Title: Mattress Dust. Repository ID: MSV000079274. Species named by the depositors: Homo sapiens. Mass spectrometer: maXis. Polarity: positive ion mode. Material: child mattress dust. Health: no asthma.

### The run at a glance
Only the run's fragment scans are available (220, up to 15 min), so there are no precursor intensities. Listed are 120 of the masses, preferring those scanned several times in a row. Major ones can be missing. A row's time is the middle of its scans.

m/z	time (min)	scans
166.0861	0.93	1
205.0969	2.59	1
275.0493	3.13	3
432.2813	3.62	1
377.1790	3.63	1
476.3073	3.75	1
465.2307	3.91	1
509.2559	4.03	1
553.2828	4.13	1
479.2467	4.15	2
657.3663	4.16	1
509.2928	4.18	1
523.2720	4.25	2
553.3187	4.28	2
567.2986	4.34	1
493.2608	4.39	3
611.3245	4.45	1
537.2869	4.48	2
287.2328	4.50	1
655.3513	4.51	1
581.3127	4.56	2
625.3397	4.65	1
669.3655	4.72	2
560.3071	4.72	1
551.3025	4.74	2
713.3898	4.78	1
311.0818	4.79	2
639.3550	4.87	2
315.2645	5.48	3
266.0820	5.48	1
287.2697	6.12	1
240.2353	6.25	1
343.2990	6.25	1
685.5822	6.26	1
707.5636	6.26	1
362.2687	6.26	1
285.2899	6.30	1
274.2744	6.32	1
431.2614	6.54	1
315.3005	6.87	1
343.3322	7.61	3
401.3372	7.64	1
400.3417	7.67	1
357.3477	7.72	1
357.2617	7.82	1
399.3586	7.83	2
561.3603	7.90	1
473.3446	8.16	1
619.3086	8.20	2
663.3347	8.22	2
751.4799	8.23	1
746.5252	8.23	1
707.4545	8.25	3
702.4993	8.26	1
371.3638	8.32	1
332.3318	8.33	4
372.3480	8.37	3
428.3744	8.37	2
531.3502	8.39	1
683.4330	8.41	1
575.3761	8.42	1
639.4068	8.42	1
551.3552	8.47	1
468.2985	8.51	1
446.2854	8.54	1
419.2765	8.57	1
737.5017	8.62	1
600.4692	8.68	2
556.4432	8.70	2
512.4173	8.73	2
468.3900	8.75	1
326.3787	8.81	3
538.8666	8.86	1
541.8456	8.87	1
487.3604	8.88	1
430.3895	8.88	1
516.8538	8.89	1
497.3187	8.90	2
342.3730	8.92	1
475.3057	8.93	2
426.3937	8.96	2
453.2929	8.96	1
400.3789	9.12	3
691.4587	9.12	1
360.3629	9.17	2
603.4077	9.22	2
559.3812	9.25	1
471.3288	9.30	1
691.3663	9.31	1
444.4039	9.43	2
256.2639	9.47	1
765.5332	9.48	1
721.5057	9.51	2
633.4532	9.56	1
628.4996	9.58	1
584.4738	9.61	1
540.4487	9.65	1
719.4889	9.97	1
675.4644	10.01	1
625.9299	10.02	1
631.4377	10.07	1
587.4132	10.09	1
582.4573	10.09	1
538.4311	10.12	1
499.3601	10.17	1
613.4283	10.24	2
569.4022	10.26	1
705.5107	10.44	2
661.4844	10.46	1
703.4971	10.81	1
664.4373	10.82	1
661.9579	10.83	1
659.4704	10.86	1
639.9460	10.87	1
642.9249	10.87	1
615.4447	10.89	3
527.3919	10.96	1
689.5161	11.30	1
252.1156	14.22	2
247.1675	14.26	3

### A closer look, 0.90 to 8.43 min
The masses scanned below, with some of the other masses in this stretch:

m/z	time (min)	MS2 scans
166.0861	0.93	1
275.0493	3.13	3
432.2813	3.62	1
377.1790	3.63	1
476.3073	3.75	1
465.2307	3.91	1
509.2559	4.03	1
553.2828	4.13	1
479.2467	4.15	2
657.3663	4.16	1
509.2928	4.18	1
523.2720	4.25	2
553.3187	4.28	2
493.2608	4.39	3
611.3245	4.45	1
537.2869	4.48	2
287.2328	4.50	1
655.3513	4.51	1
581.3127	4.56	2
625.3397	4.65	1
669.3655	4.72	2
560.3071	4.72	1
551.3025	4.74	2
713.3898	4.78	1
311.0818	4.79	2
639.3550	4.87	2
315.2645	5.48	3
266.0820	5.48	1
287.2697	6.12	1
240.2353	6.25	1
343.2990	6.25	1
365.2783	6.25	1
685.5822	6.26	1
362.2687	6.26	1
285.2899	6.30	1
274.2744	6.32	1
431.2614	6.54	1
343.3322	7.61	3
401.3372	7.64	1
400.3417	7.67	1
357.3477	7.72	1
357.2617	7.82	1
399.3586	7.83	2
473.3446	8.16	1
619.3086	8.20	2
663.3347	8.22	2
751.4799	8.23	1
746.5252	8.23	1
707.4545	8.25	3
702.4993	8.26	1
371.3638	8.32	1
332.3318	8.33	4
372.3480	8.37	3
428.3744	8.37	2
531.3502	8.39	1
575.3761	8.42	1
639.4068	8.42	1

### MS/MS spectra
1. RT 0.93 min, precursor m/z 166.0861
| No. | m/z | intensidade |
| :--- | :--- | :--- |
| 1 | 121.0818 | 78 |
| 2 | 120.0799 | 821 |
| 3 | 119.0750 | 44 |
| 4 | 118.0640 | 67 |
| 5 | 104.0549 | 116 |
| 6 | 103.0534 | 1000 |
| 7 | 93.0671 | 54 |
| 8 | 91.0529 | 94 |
Tentatively Phenylalanine, NC(Cc1ccccc1)C(=O)O (C9H11NO2, [M+H]+). Estimated probability 0.67.
Candidates for C9H11NO2 [M+H]+, with the chance of each: Phenylalanine, NC(Cc1ccccc1)C(=O)O: 0.67 | not listed: 0.33
Annotated peaks: 91.0529 C7H7+ (loss of C2H5NO2) | 103.0534 C8H7+ (loss of CH5NO2) | 118.0640 C8H8N+ (loss of CH4O2) | 120.0799 C8H10N+ (loss of CH2O2)

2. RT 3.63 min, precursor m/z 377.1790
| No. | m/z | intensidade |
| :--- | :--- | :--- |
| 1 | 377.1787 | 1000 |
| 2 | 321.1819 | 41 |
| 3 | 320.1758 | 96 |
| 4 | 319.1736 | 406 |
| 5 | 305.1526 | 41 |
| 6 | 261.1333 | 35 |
Best ion formula, uncertain: C15H30NaO9+. Estimated probability 0.77. Likely class: Carboxylic acids and derivatives.

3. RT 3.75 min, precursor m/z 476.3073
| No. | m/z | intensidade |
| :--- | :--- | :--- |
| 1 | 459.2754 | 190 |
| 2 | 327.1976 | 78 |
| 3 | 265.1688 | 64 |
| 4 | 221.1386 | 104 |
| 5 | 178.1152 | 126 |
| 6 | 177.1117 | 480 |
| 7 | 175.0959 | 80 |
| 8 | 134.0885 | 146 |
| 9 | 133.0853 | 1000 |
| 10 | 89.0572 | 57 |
[M+NH4]+ of C20H42O11, probably decaethylene glycol, OCCOCCOCCOCCOCCOCCOCCOCCOCCOCCO. Estimated probability 0.87. Likely class: Organooxygen compounds.
Candidates for C20H42O11 [M+NH4]+, with the chance of each: decaethylene glycol, OCCOCCOCCOCCOCCOCCOCCOCCOCCOCCO: 0.87 | not listed: 0.13
Annotated peaks: 133.0853 C6H13O3+ (*CCOCCOCCO) | 175.0959 C8H15O4+ | 177.1117 C8H17O4+ (*CCOCCOCCOCCO) | 221.1386 C10H21O5+ (*CCOCCOCCOCCOCCO) | 327.1976 C14H31O8+ (*OCCOCCOCCOCCOCCOCCOCCO) | 459.2754 C20H43O11+ (loss of NH3)

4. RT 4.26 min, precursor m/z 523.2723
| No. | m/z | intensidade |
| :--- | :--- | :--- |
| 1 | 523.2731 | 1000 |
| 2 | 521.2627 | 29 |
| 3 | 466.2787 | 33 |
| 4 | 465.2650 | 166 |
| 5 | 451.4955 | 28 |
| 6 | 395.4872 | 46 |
Ranked ion formulas (unconfirmed): C24H43O12+, score 0.10; C28H45O5P2+, score 0.09. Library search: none.

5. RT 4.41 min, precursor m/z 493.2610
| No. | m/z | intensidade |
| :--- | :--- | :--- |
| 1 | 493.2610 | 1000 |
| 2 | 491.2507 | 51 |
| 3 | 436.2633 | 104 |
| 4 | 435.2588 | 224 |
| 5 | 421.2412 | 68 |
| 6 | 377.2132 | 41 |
Ranked ion formulas (unconfirmed): C23H41O11+, score 0.14. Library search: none.

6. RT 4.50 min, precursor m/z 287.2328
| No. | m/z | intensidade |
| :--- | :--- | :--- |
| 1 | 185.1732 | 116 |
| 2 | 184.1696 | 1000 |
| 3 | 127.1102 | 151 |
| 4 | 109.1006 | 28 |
[M+H]+ of C15H30N2O3, probably carboxymethyl-dimethyl-[3-(octanoylamino)propyl]azanium, CCCCCCCC(=O)NCCC[N+](C)(C)CC(=O)[O-]. Estimated probability 0.82.
Candidates for C15H30N2O3 [M+H]+, with the chance of each: carboxymethyl-dimethyl-[3-(octanoylamino)propyl]azanium, CCCCCCCC(=O)NCCC[N+](C)(C)CC(=O)[O-]: 0.82 | not listed: 0.18
Annotated peaks: 127.1102 C8H15O+ (*C(=O)CCCCCCC) | 184.1696 C11H22NO+ (*CCCNC(=O)CCCCCCC)

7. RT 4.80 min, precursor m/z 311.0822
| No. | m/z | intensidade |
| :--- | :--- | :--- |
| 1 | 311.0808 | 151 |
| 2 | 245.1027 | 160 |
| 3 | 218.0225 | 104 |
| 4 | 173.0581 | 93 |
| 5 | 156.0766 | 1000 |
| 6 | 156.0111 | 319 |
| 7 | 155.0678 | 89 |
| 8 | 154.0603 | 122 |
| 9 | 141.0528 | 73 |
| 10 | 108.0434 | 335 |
[M+H]+ of C12H14N4O4S, probably Sulfadimethoxine, COc1cc(NS(=O)(=O)c2ccc(N)cc2)nc(OC)n1. Estimated probability 0.78. Likely class: Benzene and substituted derivatives.
Candidates for C12H14N4O4S [M+H]+, with the chance of each: Sulfadimethoxine, COc1cc(NS(=O)(=O)c2ccc(N)cc2)nc(OC)n1: 0.78 | sulphamoprine, COc1cc(OC)nc(NS(=O)(=O)c2ccc(N)cc2)n1: 0.09 | Sulfadoxine, COc1ncnc(NS(=O)(=O)c2ccc(N)cc2)c1OC: 0.05 | not listed: 0.08
Annotated peaks: 108.0434 C6H6NO+ | 154.0603 C6H8N3O2+ (*Nc1cc(OC)nc(OC)n1) | 156.0111 C6H6NO2S+ (*S(=O)(=O)c1ccc(N)cc1) | 156.0766 C6H10N3O2+ (*Nc1cc(OC)nc(OC)n1) | 218.0225 C6H8N3O4S+ (*S(=O)(=O)Nc1cc(OC)nc(OC)n1) | 245.1027 C12H13N4O2+ (loss of H2O2S) | 311.0808 C12H15N4O4S+ precursor

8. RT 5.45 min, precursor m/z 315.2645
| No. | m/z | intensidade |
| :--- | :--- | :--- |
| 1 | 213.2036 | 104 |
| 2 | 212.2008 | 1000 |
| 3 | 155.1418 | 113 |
Tentatively 2-[3-(decanoylamino)propyl-dimethylazaniumyl]acetate, CCCCCCCCCC(=O)NCCC[N+](C)(C)CC(=O)[O-] (C17H34N2O3, [M+H]+). Estimated probability 0.54.
Candidates for C17H34N2O3 [M+H]+, with the chance of each: 2-[3-(decanoylamino)propyl-dimethylazaniumyl]acetate, CCCCCCCCCC(=O)NCCC[N+](C)(C)CC(=O)[O-]: 0.54 | not listed: 0.46
Annotated peaks: 155.1418 C10H19O+ (loss of C7H16N2O2) | 212.2008 C13H26NO+ (loss of C4H9NO2)

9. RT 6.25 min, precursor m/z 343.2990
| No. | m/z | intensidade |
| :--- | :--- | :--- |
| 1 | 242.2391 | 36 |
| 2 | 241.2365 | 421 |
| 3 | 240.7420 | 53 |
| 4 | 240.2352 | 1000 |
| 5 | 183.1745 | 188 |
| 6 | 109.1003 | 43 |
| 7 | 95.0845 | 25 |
Ion formula C19H39N2O3+; adduct and structure open. This ion alone may not settle the call. Much of the strong signal is not assigned to this ion.

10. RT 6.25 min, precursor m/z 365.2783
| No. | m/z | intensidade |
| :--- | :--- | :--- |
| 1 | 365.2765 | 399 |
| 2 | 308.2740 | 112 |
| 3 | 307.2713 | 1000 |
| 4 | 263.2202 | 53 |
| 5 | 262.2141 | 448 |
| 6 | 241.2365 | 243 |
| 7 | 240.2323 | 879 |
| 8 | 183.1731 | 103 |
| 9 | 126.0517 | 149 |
[M+Na]+ of C19H38N2O3: Lauramidopropyl betaine, CCCCCCCCCCCC(=O)NCCC[N+](C)(C)CC(=O)[O-], or an isomer much like it. Estimated probability 0.97. Likely class: Carboxylic acids and derivatives.
Annotated peaks: 126.0517 C4H9NNaO2+ | 183.1731 C12H23O+ (loss of C7H15N2NaO2) | 240.2323 C15H30NO+ (loss of C4H8NNaO2) | 365.2765 C19H38N2NaO3+ precursor

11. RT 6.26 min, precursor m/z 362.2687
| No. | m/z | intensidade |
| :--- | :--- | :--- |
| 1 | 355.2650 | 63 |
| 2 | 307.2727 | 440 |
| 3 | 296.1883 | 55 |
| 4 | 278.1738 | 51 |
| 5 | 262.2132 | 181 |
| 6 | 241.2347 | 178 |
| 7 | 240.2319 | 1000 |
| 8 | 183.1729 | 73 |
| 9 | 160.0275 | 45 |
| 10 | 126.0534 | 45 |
Best ion formula, uncertain: C20H37NNaO3+. This ion alone may not settle the call. Estimated probability 0.87.
Annotated peaks: 183.1729 C12H23O+ (loss of C8H14NNaO2) | 240.2319 C15H30NO+ (loss of C5H7NaO2) | 262.2132 C15H29NNaO+ (loss of C5H8O2) | 278.1738 C14H25NNaO3+ (loss of C6H12)

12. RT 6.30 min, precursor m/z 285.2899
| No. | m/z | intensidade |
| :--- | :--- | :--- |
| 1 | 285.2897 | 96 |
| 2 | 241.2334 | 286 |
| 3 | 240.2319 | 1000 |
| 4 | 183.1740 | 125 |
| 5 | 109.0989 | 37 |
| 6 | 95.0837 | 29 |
Likely N-[3-(Dimethylamino)propyl]dodecanamide, CCCCCCCCCCCC(=O)NCCCN(C)C or a close isomer (C17H36N2O, [M+H]+). Estimated probability 0.90. Likely class: Fatty Acyls.
Annotated peaks: 183.1740 C12H23O+ (loss of C5H14N2) | 240.2319 C15H30NO+ (loss of C2H7N) | 285.2897 C17H37N2O+ precursor

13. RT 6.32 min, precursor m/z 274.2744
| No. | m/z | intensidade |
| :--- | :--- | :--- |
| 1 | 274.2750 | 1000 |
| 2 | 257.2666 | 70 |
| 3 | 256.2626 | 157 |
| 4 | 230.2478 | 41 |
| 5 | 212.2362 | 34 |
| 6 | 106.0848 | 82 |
Ion C16H36NO2+, likely [M+H]+ of C16H35NO2; structure open. Estimated probability 0.86.
Candidates, with the chance of each: Lauryldiethanolamine, CCCCCCCCCCCCN(CCO)CCO as [M+H]+: 0.08 | Palmitic acid, CCCCCCCCCCCCCCCC(=O)O as [M+NH4]+: 0.06 | not listed: 0.86
Annotated peaks: 106.0848 C4H12NO2+ (loss of C12H24) | 212.2362 C14H30N+ (loss of C2H6O2) | 230.2478 C14H32NO+ (loss of C2H4O) | 256.2626 C16H34NO+ (loss of H2O) | 274.2750 C16H36NO2+ precursor

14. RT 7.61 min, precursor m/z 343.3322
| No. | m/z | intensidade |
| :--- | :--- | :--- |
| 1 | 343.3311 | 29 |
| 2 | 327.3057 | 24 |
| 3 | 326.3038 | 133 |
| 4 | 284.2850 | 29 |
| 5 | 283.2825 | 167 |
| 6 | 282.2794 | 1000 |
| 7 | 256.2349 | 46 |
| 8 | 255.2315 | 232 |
Ion C20H43N2O2+, likely [M+H]+ of C20H42N2O2; structure open. Estimated probability 0.99.
Annotated peaks: 255.2315 C16H31O2+ (loss of C4H12N2) | 282.2794 C18H36NO+ (loss of C2H7NO) | 326.3038 C20H40NO2+ (loss of NH3) | 343.3311 C20H43N2O2+ precursor

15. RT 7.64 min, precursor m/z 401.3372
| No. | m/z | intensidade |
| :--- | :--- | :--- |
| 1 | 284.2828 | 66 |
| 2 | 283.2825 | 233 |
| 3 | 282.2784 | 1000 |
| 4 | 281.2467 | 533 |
Tentatively CCCCCCCCCCCCCCCC(=O)NCCN(CCO)CC(=O)O or a related isomer (C22H44N2O4, [M+H]+). Estimated probability 0.62. Likely class: Carboxylic acids and derivatives.
Annotated peaks: 281.2467 C18H33O2+ (loss of C4H12N2O2) | 282.2784 C18H36NO+ (loss of C4H9NO3)

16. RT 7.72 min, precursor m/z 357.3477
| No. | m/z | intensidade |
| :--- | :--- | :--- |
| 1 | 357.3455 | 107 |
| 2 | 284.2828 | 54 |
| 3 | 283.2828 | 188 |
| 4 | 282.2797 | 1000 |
Ion C21H45N2O2+, likely [M+H]+ of C21H44N2O2; structure open. This scan alone may not settle the call. Estimated probability 0.81.
Candidates for C21H44N2O2 [M+H]+, with the chance of each: N-[3-(2-hydroxyethylamino)propyl]hexadecanamide, CCCCCCCCCCCCCCCC(=O)NCCCNCCO: 0.09 | 3-(hexadecanoylamino)-N,N-dimethylpropan-1-amine oxide, CCCCCCCCCCCCCCCC(=O)NCCC[N+](C)(C)[O-]: 0.07 | not listed: 0.84
Annotated peaks: 282.2797 C18H36NO+ (loss of C3H9NO) | 357.3455 C21H45N2O2+ precursor

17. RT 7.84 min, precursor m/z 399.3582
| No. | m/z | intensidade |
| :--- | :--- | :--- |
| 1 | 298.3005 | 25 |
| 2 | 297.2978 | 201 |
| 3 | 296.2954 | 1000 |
Likely pendecamaine, CCCCCCCCCCCCCCCC(=O)NCCC[N+](C)(C)CC(=O)[O-] or a close isomer (C23H46N2O3, [M+H]+). Estimated probability 0.80. Likely class: Carboxylic acids and derivatives.
Annotated peaks: 296.2954 C19H38NO+ (loss of C4H9NO2)

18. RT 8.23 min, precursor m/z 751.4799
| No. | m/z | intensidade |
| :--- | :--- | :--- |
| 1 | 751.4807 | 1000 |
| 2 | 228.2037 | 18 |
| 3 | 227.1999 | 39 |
Tentatively CCCCCCCCCCCC(=O)OCCOCCOCCOCCOCCOCCOCCOCCOCCOCCOCCOCCO or a related isomer (C36H72O14, [M+Na]+). Estimated probability 0.58.
Annotated peaks: 227.1999 C14H27O2+ | 751.4807 C36H72NaO14+ precursor

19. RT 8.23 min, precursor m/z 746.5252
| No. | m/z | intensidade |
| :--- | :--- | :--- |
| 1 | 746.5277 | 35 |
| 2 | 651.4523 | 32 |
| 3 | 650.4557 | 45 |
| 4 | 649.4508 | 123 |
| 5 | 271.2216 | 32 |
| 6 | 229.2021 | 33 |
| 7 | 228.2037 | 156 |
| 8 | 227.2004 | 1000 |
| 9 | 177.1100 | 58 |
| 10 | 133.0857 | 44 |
Appears at about the same time as scan 18, and the two masses fit one molecule, C36H72O14, as [M+Na]+ there and [M+NH4]+ here. Likely CCCCCCCCCCCC(=O)OCCOCCOCCOCCOCCOCCOCCOCCOCCOCCOCCOCCO or a close isomer (C36H72O14, [M+NH4]+). Estimated probability 0.70. Likely class: Fatty Acyls.
Annotated peaks: 133.0857 C6H13O3+ | 177.1100 C8H17O4+ | 227.2004 C14H27O2+ | 649.4508 C34H65O11+ | 746.5277 C36H76NO14+ precursor

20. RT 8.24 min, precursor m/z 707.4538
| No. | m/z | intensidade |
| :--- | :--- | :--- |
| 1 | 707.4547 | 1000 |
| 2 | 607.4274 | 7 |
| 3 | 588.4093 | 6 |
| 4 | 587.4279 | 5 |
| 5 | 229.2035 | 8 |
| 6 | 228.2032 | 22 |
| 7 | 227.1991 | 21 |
Best ion formula, uncertain: C34H68NaO13+. This scan alone may not settle the call.

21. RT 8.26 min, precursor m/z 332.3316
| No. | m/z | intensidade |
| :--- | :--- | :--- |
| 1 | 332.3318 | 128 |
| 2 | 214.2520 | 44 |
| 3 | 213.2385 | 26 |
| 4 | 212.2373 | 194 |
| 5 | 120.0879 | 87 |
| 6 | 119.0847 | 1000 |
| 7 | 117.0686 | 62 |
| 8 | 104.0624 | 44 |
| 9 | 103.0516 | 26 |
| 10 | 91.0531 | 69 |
Likely dodecyl-[(4-ethylphenyl)methyl]-dimethylazanium, CCCCCCCCCCCC[N+](C)(C)Cc1ccc(CC)cc1 or a close isomer (C23H42N, [M]+). Estimated probability 0.72. Likely class: Benzene and substituted derivatives.
Annotated peaks: 91.0531 C7H7+ | 117.0686 C9H9+ | 119.0847 C9H11+ | 212.2373 C14H30N+ (loss of C9H12) | 214.2520 C14H32N+ (loss of C9H10) | 332.3318 C23H42N+ precursor

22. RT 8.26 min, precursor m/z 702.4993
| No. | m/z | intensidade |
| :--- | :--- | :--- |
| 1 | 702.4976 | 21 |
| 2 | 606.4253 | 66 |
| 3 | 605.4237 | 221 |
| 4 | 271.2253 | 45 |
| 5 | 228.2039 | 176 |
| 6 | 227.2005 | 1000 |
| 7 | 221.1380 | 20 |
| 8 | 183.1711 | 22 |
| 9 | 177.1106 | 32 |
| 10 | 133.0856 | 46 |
Tentatively CCCCCCCCCCCC(=O)OCCOCCOCCOCCOCCOCCOCCOCCOCCOCCOCCO or a related isomer (C34H68O13, [M+NH4]+). Estimated probability 0.68.
Annotated peaks: 133.0856 C6H13O3+ | 227.2005 C14H27O2+ | 271.2253 C16H31O3+ | 605.4237 C32H61O10+ | 702.4976 C34H72NO13+ precursor

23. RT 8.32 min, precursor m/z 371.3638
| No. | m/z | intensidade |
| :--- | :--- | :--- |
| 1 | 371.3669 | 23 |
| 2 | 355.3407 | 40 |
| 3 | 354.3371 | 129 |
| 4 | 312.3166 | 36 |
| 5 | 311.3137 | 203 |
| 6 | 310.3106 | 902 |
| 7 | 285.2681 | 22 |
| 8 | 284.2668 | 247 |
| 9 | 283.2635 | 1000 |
Ion C22H47N2O2+, likely [M+H]+ of C22H46N2O2; structure open. Estimated probability 0.96.
Annotated peaks: 283.2635 C18H35O2+ (loss of C4H12N2) | 310.3106 C20H40NO+ (loss of C2H7NO) | 354.3371 C22H44NO2+ (loss of NH3) | 371.3669 C22H47N2O2+ precursor

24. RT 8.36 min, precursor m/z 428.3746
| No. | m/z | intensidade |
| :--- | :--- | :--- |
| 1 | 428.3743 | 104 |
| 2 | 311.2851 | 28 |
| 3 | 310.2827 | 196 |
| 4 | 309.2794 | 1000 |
Tentatively CCCCCCCCC=CCCCCCCCC(=O)OCC[N+](C)(CCO)CCO or a related isomer (C25H50NO4, [M]+). Estimated probability 0.59.
Annotated peaks: 309.2794 C20H37O2+ (loss of C5H13NO2) | 428.3743 C25H50NO4+ precursor

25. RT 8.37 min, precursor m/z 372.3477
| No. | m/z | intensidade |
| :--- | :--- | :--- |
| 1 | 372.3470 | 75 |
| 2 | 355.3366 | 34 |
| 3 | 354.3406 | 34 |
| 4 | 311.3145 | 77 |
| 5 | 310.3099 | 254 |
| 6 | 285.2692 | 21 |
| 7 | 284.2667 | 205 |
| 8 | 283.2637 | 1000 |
Ion C22H46NO3+, likely [M+H]+ of C22H45NO3; structure open. Estimated probability 0.82.
Candidates for C22H46NO3 [M]+, with the chance of each: 2-hexadecanoyloxyethyl-(2-hydroxyethyl)-dimethylazanium, CCCCCCCCCCCCCCCC(=O)OCC[N+](C)(C)CCO: 0.11 | not listed: 0.89
Annotated peaks: 283.2637 C18H35O2+ (loss of C4H11NO) | 310.3099 C20H40NO+ (loss of C2H6O2) | 372.3470 C22H46NO3+ precursor

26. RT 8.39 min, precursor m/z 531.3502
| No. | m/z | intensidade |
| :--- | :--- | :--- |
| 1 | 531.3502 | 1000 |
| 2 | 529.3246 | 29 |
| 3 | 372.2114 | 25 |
Best ion formula, uncertain: C26H52NaO9+. This scan alone may not settle the call.

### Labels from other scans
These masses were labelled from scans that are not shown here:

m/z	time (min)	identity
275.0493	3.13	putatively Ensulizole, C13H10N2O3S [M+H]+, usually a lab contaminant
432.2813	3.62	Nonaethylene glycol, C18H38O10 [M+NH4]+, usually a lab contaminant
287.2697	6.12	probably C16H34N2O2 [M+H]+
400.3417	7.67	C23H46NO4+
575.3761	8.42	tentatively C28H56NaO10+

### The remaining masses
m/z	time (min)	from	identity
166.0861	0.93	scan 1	tentatively Phenylalanine, C9H11NO2 [M+H]+
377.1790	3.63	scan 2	tentatively C15H30NaO9+
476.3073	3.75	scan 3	likely decaethylene glycol, C20H42O11 [M+NH4]+, usually a lab contaminant
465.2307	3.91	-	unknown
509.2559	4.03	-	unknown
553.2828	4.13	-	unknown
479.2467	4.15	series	probably an ethoxylated polymer, one of a series with steps of C2H4O
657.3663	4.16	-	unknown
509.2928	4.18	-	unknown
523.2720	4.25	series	probably an ethoxylated polymer, one of a series with steps of C2H4O
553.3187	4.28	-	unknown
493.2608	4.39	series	probably an ethoxylated polymer, one of a series with steps of C2H4O
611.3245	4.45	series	probably an ethoxylated polymer, one of a series with steps of C2H4O
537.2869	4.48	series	probably an ethoxylated polymer, one of a series with steps of C2H4O
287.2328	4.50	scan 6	likely carboxymethyl-dimethyl-[3-(octanoylamino)propyl]azanium, C15H30N2O3 [M+H]+, usually a lab contaminant
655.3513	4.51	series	probably an ethoxylated polymer, one of a series with steps of C2H4O
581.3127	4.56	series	probably an ethoxylated polymer, one of a series with steps of C2H4O
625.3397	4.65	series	probably an ethoxylated polymer, one of a series with steps of C2H4O
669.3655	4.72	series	probably an ethoxylated polymer, one of a series with steps of C2H4O
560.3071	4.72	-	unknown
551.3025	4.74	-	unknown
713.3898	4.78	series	probably an ethoxylated polymer, one of a series with steps of C2H4O
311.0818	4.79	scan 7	likely Sulfadimethoxine, C12H14N4O4S [M+H]+, often an added standard
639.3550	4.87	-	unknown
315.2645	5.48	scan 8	tentatively 2-[3-(decanoylamino)propyl-dimethylazaniumyl]acetate, C17H34N2O3 [M+H]+, usually a lab contaminant
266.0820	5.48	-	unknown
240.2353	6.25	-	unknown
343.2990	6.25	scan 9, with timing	probably [M+H]+ of the molecule that gives 365.2783 (Lauramidopropyl betaine or an isomer), usually a lab contaminant
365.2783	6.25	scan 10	Lauramidopropyl betaine or an isomer, C19H38N2O3 [M+Na]+, usually a lab contaminant
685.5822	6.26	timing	probably [2M+H]+ of the molecule that gives 365.2783 (Lauramidopropyl betaine or an isomer), usually a lab contaminant
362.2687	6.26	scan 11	tentatively C20H37NNaO3+
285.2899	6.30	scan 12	likely N-[3-(Dimethylamino)propyl]dodecanamide or an isomer, C17H36N2O [M+H]+, usually a lab contaminant
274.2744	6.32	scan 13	probably C16H35NO2 [M+H]+
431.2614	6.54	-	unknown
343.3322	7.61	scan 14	probably C20H42N2O2 [M+H]+
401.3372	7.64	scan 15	tentatively CCCCCCCCCCCCCCCC(=O)NCCN(CCO)CC(=O)O or an isomer, C22H44N2O4 [M+H]+, usually a lab contaminant
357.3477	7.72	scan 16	probably C21H44N2O2 [M+H]+
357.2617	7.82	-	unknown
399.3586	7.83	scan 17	likely pendecamaine or an isomer, C23H46N2O3 [M+H]+, usually a lab contaminant
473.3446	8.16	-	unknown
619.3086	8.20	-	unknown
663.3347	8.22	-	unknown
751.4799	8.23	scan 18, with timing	probably [M+Na]+ of the molecule that gives 746.5252 (C36H72O14), usually a lab contaminant
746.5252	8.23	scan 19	likely CCCCCCCCCCCC(=O)OCCOCCOCCOCCOCCOCCOCCOCCOCCOCCOCCOCCO or an isomer, C36H72O14 [M+NH4]+, usually a lab contaminant
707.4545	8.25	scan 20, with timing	probably [M+Na]+ of the molecule that gives 702.4993 (C34H68O13), usually a lab contaminant
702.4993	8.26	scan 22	tentatively CCCCCCCCCCCC(=O)OCCOCCOCCOCCOCCOCCOCCOCCOCCOCCOCCO or an isomer, C34H68O13 [M+NH4]+, usually a lab contaminant
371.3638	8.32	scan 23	probably C22H46N2O2 [M+H]+
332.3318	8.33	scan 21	likely dodecyl-[(4-ethylphenyl)methyl]-dimethylazanium or an isomer, C23H42N [M]+, usually a lab contaminant
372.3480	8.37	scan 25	probably C22H45NO3 [M+H]+
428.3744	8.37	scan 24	tentatively CCCCCCCCC=CCCCCCCCC(=O)OCC[N+](C)(CCO)CCO or an isomer, C25H50NO4 [M]+, usually a lab contaminant
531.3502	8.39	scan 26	tentatively C26H52NaO9+
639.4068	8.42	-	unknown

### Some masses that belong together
- At 6.25 min, 3 masses probably come from one molecule, Lauramidopropyl betaine or an isomer (C19H38N2O3), usually a lab contaminant: 365.2783 [M+Na]+, 343.2990 [M+H]+ and 685.5822 [2M+H]+.
- At 8.23 min, 2 masses probably come from one molecule, likely CCCCCCCCCCCC(=O)OCCOCCOCCOCCOCCOCCOCCOCCOCCOCCOCCOCCO or an isomer (C36H72O14), usually a lab contaminant: 746.5252 [M+NH4]+ and 751.4799 [M+Na]+.
- At 8.26 min, 2 masses probably come from one molecule, tentatively CCCCCCCCCCCC(=O)OCCOCCOCCOCCOCCOCCOCCOCCOCCOCCOCCO or an isomer (C34H68O13), usually a lab contaminant: 702.4993 [M+NH4]+ and 707.4545 [M+Na]+.